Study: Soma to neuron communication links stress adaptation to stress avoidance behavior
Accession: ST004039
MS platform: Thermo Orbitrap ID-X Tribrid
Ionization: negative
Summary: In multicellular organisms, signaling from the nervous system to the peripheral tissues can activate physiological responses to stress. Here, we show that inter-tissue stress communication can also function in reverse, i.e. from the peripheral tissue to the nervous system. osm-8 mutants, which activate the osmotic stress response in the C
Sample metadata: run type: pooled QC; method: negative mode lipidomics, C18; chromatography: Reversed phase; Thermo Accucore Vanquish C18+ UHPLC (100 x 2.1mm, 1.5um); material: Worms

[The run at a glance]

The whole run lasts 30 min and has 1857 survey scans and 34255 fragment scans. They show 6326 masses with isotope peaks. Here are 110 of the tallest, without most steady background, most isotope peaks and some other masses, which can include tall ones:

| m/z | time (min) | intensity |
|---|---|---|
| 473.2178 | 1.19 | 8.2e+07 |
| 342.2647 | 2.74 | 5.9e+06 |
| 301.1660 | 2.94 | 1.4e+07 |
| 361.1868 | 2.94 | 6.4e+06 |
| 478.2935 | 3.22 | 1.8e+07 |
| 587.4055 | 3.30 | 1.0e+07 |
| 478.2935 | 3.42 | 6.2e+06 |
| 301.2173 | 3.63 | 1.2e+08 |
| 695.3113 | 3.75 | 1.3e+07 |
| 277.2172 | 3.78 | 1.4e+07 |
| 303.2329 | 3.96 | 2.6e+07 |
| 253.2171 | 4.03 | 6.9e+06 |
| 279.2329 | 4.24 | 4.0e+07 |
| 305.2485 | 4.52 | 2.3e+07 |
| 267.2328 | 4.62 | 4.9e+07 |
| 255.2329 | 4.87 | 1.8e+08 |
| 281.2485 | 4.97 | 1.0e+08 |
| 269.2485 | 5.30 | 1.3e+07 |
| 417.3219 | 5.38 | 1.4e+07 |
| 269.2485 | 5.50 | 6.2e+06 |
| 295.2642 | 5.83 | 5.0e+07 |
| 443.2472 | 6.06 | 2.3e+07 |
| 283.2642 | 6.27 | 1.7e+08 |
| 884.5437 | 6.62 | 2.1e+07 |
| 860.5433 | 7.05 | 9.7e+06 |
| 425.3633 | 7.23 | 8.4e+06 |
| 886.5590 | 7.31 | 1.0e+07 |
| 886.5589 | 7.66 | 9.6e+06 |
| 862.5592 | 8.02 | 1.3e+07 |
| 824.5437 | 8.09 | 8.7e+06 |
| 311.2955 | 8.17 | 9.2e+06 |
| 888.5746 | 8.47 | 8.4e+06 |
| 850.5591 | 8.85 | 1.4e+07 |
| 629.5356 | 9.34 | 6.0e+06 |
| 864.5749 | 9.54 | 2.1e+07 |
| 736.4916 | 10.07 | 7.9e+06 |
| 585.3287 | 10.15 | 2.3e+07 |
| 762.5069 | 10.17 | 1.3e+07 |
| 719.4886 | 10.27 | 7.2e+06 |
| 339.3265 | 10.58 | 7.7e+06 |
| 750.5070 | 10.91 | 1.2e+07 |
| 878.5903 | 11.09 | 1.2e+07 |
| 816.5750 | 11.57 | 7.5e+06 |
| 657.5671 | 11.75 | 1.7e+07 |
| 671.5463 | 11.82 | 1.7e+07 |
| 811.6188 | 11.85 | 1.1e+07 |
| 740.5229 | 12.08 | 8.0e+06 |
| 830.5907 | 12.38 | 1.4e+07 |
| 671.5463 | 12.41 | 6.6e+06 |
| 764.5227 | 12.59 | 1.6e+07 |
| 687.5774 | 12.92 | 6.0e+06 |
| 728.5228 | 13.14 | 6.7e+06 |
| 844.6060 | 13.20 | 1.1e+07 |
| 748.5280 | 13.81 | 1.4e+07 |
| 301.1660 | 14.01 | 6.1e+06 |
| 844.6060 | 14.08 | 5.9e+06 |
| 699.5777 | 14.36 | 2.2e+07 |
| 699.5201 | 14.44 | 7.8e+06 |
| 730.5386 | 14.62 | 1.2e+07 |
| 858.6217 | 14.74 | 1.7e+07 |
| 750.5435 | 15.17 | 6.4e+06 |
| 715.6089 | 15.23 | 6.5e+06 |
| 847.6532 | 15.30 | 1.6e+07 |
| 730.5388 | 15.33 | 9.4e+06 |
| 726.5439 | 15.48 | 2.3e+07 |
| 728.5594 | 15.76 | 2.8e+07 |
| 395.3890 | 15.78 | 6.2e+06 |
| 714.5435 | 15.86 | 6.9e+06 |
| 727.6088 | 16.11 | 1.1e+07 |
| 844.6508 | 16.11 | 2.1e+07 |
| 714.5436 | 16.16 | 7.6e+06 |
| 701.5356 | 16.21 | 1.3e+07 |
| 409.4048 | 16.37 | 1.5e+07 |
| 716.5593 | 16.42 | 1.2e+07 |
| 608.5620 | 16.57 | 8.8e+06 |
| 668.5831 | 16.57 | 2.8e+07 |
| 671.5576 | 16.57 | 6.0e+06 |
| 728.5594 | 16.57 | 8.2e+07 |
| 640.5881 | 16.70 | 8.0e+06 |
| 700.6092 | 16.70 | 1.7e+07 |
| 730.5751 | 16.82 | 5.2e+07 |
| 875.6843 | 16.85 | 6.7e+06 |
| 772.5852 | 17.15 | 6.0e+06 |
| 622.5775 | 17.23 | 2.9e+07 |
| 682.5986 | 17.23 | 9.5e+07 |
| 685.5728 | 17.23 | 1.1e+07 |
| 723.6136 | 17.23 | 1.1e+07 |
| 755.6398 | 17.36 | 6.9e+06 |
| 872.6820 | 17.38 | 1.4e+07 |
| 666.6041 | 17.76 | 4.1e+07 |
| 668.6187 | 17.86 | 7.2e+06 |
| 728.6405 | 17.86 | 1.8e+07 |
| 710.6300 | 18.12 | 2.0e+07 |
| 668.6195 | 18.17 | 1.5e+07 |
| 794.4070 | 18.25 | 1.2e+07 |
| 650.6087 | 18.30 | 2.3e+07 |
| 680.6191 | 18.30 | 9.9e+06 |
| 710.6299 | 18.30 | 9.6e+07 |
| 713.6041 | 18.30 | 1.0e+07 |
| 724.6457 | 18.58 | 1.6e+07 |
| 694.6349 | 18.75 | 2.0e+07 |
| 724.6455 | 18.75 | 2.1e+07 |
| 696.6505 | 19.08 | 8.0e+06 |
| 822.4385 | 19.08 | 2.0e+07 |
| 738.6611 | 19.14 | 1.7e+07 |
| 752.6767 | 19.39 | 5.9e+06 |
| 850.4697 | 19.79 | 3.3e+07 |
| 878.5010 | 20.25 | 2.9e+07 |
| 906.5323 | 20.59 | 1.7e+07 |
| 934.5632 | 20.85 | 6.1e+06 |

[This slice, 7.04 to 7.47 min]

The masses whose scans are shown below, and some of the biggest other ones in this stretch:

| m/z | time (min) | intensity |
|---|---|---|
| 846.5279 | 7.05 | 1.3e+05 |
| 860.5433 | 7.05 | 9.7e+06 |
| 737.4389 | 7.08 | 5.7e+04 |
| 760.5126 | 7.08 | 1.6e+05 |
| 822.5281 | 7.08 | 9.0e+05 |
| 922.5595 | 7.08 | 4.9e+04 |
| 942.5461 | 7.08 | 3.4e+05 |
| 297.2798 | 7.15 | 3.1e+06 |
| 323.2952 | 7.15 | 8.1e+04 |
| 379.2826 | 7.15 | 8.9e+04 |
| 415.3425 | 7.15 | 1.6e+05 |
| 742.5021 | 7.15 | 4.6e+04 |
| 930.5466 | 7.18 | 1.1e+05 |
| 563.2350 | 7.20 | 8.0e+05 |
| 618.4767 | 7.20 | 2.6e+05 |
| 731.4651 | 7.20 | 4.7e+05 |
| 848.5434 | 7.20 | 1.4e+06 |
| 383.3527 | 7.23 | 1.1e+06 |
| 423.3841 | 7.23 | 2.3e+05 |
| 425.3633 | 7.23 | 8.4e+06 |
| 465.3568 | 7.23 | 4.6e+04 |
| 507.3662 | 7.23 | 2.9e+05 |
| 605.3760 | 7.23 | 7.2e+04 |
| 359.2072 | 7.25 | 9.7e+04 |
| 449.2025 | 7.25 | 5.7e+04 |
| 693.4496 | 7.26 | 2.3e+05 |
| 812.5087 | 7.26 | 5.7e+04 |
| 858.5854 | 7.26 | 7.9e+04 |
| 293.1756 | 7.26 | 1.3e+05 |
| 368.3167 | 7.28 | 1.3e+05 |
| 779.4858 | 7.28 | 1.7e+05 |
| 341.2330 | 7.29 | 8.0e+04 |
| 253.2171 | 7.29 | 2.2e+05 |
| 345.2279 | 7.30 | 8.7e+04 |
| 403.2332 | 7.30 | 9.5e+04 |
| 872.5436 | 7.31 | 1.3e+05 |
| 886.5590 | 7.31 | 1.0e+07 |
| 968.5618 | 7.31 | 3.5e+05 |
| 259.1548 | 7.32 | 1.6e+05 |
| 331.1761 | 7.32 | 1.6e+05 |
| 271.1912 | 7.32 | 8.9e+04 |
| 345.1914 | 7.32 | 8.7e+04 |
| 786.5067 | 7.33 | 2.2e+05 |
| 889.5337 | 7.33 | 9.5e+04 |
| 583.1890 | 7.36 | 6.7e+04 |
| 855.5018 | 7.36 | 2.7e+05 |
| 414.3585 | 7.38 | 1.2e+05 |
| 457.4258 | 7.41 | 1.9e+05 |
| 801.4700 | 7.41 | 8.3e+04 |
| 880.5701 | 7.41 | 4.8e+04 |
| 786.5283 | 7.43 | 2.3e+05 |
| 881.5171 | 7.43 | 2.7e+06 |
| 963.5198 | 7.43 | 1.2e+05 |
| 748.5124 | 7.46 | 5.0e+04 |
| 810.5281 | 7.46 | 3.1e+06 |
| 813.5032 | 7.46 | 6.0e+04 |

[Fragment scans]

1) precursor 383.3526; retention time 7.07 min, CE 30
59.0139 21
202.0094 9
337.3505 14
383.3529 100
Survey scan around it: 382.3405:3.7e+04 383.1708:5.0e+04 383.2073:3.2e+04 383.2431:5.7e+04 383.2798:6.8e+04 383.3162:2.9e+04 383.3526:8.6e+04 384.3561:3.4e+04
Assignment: Ion formula probably C24H47O3-. The spectrum may be mixed.

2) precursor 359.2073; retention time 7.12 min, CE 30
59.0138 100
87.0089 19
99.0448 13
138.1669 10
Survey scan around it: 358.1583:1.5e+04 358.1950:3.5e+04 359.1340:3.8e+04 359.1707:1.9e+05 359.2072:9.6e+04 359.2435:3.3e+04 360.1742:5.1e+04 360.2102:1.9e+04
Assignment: Composition C18H31O7-; not identified further.
Assigned peaks: 59.0138 C2H3O2- | 87.0089 C3H3O3- | 99.0448 C5H7O2-

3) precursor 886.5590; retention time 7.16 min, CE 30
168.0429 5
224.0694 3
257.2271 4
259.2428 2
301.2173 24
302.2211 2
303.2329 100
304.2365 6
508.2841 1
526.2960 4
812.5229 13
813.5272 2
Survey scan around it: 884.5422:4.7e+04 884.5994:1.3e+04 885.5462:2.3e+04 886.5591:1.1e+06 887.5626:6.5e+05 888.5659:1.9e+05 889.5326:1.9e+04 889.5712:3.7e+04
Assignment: [M+CH3COO]- of PC 20:4_20:5, C48H78NO8P (rule-based lipid annotation).
Assigned peaks: 168.0429 C4H11NO4P- | 257.2271 C19H29- | 301.2173 C20H29O2- | 303.2329 C20H31O2- | 812.5229 C47H75NO8P- (loss of C3H6O2)

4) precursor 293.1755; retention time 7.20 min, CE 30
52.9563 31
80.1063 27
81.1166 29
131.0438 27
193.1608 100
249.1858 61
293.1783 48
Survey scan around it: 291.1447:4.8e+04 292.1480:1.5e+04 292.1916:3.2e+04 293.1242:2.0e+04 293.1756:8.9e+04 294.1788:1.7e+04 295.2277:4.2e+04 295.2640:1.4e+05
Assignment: Composition C17H25O4-; not identified further. A better scan would help confirm this.

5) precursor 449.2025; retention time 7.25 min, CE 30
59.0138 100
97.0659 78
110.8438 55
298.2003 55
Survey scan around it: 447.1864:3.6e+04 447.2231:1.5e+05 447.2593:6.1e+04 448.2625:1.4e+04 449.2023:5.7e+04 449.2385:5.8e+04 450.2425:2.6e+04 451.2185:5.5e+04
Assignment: Composition C20H33O11-; not identified further. Another ion of the same compound would help confirm this.
Assigned peaks: 59.0138 C2H3O2- | 97.0659 C6H9O-

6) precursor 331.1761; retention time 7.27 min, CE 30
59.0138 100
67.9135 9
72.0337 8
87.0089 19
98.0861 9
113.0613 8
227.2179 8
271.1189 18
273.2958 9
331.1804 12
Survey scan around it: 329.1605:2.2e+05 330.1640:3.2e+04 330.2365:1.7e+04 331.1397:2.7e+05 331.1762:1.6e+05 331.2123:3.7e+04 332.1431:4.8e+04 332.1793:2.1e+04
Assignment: Composition C16H27O7-; not identified further.
Assigned peaks: 59.0138 C2H3O2- | 87.0089 C3H3O3- | 113.0613 C6H9O2- | 271.1189 C13H19O6- (loss of C3H8O)

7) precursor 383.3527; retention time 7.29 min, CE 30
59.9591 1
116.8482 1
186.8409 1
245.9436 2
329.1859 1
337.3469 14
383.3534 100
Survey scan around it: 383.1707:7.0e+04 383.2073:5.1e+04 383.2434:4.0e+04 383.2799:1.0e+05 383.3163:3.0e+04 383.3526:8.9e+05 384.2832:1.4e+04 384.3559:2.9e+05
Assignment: Composition C24H47O3-; not identified further.
Assigned peaks: 337.3469 C23H45O- (loss of CH2O2) | 383.3534 precursor

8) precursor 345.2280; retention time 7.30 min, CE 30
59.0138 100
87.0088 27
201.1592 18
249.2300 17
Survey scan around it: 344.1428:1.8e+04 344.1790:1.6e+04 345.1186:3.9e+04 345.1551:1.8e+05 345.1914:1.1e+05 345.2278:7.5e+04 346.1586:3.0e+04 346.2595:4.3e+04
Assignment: Composition C18H33O6-; not identified further.
Assigned peaks: 59.0138 C2H3O2- | 87.0088 C3H3O3-

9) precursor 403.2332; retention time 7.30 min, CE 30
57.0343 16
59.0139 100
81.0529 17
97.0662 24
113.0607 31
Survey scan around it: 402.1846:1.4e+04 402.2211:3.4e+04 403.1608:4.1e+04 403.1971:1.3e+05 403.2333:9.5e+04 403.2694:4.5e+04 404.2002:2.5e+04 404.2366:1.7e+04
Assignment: Composition C20H35O8-; not identified further.
Assigned peaks: 57.0343 C3H5O- | 59.0139 C2H3O2- | 97.0662 C6H9O- | 113.0607 C6H9O2-

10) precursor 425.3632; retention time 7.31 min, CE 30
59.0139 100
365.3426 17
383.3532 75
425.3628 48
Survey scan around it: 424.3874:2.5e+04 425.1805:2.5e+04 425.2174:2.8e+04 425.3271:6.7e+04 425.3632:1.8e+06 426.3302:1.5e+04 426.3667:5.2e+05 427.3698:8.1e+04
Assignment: Composition C26H49O4-; not identified further.
Assigned peaks: 59.0139 C2H3O2- | 365.3426 C24H45O2- (loss of C2H4O2) | 383.3532 C24H47O3- (loss of C2H2O) | 425.3628 precursor

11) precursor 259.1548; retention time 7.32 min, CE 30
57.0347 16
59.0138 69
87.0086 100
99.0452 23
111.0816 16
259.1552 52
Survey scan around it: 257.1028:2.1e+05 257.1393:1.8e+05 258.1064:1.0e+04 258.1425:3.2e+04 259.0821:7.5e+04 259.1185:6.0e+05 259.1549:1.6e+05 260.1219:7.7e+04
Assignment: Composition C13H23O5-; not identified further.
Assigned peaks: 57.0347 C3H5O- | 59.0138 C2H3O2- | 87.0086 C3H3O3- (loss of C10H20O2) | 99.0452 C5H7O2- (loss of C8H16O3) | 111.0816 C7H11O- (loss of C6H12O4) | 259.1552 precursor

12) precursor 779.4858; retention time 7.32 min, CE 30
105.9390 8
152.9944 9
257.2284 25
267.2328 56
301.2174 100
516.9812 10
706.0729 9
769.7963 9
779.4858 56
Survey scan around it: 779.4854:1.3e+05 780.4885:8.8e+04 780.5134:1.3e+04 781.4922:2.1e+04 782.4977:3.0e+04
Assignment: [M-H]- of PG 17:1_20:5, C43H73O10P (rule-based lipid annotation).
Assigned peaks: 257.2284 C19H29- | 267.2328 C17H31O2- | 301.2174 C20H29O2- | 779.4858 precursor

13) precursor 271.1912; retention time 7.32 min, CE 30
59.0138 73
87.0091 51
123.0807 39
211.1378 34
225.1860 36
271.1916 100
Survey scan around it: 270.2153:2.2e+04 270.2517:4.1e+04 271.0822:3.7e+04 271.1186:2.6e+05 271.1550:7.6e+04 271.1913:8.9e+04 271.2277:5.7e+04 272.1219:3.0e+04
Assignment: Composition C15H27O4-; not identified further.
Assigned peaks: 59.0138 C2H3O2- | 87.0091 C3H3O3- (loss of C12H24O) | 123.0807 C8H11O- (loss of C7H16O3) | 225.1860 C14H25O2- (loss of CH2O2) | 271.1916 precursor

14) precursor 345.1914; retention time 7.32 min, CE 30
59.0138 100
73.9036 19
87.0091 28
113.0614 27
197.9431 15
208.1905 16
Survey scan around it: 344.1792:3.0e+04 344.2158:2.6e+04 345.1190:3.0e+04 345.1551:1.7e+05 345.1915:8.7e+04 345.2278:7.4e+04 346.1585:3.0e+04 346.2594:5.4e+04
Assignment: Composition C17H29O7-; not identified further.
Assigned peaks: 59.0138 C2H3O2- | 87.0091 C3H3O3- | 113.0614 C6H9O2-

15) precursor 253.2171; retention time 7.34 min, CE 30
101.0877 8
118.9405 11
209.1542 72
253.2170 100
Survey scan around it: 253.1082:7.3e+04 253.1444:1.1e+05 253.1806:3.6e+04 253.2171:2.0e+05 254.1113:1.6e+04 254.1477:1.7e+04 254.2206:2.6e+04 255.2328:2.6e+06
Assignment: Composition C16H29O2-; not identified further. May be an in-source fragment.
Assigned peaks: 209.1542 C13H21O2- (loss of C3H8) | 253.2170 precursor

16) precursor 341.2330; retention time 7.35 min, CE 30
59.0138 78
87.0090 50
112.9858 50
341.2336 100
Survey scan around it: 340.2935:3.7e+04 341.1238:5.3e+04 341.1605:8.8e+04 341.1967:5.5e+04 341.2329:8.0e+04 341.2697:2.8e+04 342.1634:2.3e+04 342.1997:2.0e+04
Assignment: Composition C19H33O5-; not identified further.
Assigned peaks: 59.0138 C2H3O2- | 87.0090 C3H3O3- | 341.2336 precursor

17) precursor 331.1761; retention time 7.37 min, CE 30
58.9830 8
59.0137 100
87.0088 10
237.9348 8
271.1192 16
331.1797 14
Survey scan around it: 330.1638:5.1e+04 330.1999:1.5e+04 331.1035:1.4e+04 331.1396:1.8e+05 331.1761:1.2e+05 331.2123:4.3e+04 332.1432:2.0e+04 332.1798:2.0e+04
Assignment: Composition C16H27O7-; not identified further.
Assigned peaks: 59.0137 C2H3O2- | 87.0088 C3H3O3- | 271.1192 C13H19O6- (loss of C3H8O) | 331.1797 precursor

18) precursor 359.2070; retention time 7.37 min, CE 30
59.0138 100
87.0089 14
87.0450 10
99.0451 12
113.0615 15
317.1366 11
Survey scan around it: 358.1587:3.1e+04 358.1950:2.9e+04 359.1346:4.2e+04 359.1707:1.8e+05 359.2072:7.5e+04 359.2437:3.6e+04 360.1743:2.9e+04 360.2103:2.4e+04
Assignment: Composition C18H31O7-; not identified further.
Assigned peaks: 59.0138 C2H3O2- | 87.0089 C3H3O3- | 87.0450 C4H7O2- | 99.0451 C5H7O2- | 113.0615 C6H9O2-

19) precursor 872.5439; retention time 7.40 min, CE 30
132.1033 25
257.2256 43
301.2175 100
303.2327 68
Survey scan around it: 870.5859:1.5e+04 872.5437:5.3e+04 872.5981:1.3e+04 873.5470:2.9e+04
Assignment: [M+HCOO]- of PC 40:9, C48H78NO8P.
Assigned peaks: 132.1033 C6H14NO2- | 301.2175 C20H29O2- | 303.2327 C20H31O2-

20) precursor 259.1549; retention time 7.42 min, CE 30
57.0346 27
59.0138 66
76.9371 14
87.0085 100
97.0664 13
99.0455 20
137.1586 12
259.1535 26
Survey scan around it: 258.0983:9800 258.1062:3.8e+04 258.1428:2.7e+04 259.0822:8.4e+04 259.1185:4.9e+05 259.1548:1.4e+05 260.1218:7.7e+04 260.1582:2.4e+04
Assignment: Composition C13H23O5-; not identified further.
Assigned peaks: 57.0346 C3H5O- | 59.0138 C2H3O2- | 87.0085 C3H3O3- (loss of C10H20O2) | 97.0664 C6H9O- (loss of C7H14O4) | 99.0455 C5H7O2- (loss of C8H16O3) | 259.1535 precursor

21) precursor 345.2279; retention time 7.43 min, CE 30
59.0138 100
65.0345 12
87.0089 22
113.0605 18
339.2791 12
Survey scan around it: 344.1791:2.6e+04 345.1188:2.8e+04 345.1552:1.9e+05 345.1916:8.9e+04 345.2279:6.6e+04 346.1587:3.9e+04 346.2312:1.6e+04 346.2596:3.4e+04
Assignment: Composition C18H33O6-; not identified further.
Assigned peaks: 59.0138 C2H3O2- | 87.0089 C3H3O3- | 113.0605 C6H9O2-

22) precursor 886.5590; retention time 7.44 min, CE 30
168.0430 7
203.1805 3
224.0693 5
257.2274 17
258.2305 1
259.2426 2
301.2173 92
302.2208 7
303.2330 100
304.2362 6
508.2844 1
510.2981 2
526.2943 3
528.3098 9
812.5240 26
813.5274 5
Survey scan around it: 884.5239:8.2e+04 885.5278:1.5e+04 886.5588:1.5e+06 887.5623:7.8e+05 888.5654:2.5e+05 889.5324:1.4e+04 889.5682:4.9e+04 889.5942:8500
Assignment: Fragments are those of a phosphatidylcholine. Mass fits PC 20:4_20:5, C48H78NO8P, as [M+CH3COO]-. Double-bond positions are not determined.
Assigned peaks: 168.0430 C4H11NO4P- | 224.0693 C7H15NO5P- | 257.2274 C19H29- | 301.2173 C20H29O2- | 303.2330 C20H31O2- | 528.3098 C27H47NO7P- | 812.5240 C47H75NO8P- (loss of C3H6O2)

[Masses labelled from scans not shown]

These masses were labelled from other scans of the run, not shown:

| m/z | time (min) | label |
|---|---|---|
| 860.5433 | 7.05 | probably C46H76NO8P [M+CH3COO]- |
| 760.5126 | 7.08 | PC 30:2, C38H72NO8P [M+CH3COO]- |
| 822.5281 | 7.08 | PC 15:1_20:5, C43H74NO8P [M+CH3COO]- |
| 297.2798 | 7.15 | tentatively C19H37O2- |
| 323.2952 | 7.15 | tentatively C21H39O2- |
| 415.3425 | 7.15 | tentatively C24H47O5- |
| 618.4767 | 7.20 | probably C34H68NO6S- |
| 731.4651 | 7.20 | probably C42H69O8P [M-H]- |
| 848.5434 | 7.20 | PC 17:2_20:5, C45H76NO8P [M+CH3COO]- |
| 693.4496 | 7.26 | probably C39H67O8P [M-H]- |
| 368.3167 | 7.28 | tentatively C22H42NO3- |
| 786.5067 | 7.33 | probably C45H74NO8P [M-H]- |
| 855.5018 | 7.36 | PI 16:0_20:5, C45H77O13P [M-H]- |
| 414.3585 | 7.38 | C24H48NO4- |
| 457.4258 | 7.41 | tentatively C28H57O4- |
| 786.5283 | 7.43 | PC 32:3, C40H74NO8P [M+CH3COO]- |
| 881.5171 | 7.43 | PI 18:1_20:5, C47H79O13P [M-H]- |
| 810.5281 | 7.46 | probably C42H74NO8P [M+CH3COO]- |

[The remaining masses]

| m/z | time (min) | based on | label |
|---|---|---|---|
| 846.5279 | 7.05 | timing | probably [M+HCOO]- of the molecule that gives 860.5433 (C46H76NO8P) |
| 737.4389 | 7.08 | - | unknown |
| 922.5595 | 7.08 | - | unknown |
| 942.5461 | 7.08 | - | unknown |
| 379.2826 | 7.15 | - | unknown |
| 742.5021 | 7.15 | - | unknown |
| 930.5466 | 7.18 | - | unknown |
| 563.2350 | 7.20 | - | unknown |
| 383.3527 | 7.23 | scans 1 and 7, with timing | C24H47O3-, probably an in-source fragment of the molecule that gives 425.3633 (C26H49O4-) |
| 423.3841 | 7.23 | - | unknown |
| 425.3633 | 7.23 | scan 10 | C26H49O4- |
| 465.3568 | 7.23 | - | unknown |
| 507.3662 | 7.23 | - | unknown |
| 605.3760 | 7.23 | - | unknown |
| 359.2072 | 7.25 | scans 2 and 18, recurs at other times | C18H31O7- (perhaps background, or a peak's tail) |
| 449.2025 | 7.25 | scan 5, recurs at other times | probably C20H33O11- (perhaps background, or a peak's tail) |
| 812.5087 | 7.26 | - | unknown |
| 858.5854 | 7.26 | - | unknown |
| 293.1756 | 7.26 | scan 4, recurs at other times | probably C17H25O4- (perhaps background, or a peak's tail) |
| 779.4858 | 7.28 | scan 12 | PG 17:1_20:5 or its isomer BMP, C43H73O10P [M-H]- |
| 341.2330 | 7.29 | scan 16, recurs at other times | C19H33O5- (perhaps background, or a peak's tail) |
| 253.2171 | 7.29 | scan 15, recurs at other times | C16H29O2- (perhaps background, or a peak's tail) |
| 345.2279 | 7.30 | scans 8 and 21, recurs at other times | C18H33O6- (perhaps background, or a peak's tail) |
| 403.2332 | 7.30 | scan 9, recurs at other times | C20H35O8- (perhaps background, or a peak's tail) |
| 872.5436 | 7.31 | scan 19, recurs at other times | PC 40:9, C48H78NO8P [M+HCOO]- (perhaps background, or a peak's tail) |
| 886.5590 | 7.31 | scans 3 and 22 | PC 20:4_20:5, C48H78NO8P [M+CH3COO]- |
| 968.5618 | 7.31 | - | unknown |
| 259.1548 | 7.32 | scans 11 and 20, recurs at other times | C13H23O5- (perhaps background, or a peak's tail) |
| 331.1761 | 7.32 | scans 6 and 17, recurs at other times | C16H27O7- (perhaps background, or a peak's tail) |
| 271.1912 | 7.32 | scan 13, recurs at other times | C15H27O4- (perhaps background, or a peak's tail) |
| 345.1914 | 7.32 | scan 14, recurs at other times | C17H29O7- (perhaps background, or a peak's tail) |
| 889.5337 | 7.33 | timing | probably [M+NO3]- of the molecule that gives 886.5590 (PC 20:4_20:5) |
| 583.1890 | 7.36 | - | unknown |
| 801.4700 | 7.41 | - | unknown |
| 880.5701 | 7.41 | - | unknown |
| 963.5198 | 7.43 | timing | probably [M-H+CH3COONa]- of the molecule that gives 881.5171 (PI 18:1_20:5) |
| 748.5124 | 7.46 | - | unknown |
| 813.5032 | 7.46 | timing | probably [M+NO3]- of the molecule that gives 810.5281 (C42H74NO8P) |

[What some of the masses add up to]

- At 7.05 min, 2 masses probably come from one molecule, C46H76NO8P: 860.5433 [M+CH3COO]- and 846.5279 [M+HCOO]-.
- At 7.31 min, 2 masses probably come from one molecule, PC 20:4_20:5 (C48H78NO8P): 886.5590 [M+CH3COO]- and 889.5337 [M+NO3]-.
- At 7.43 min, 2 masses probably come from one molecule, PI 18:1_20:5 (C47H79O13P): 881.5171 [M-H]- and 963.5198 [M-H+CH3COONa]-.
- At 7.46 min, 2 masses probably come from one molecule, C42H74NO8P: 810.5281 [M+CH3COO]- and 813.5032 [M+NO3]-.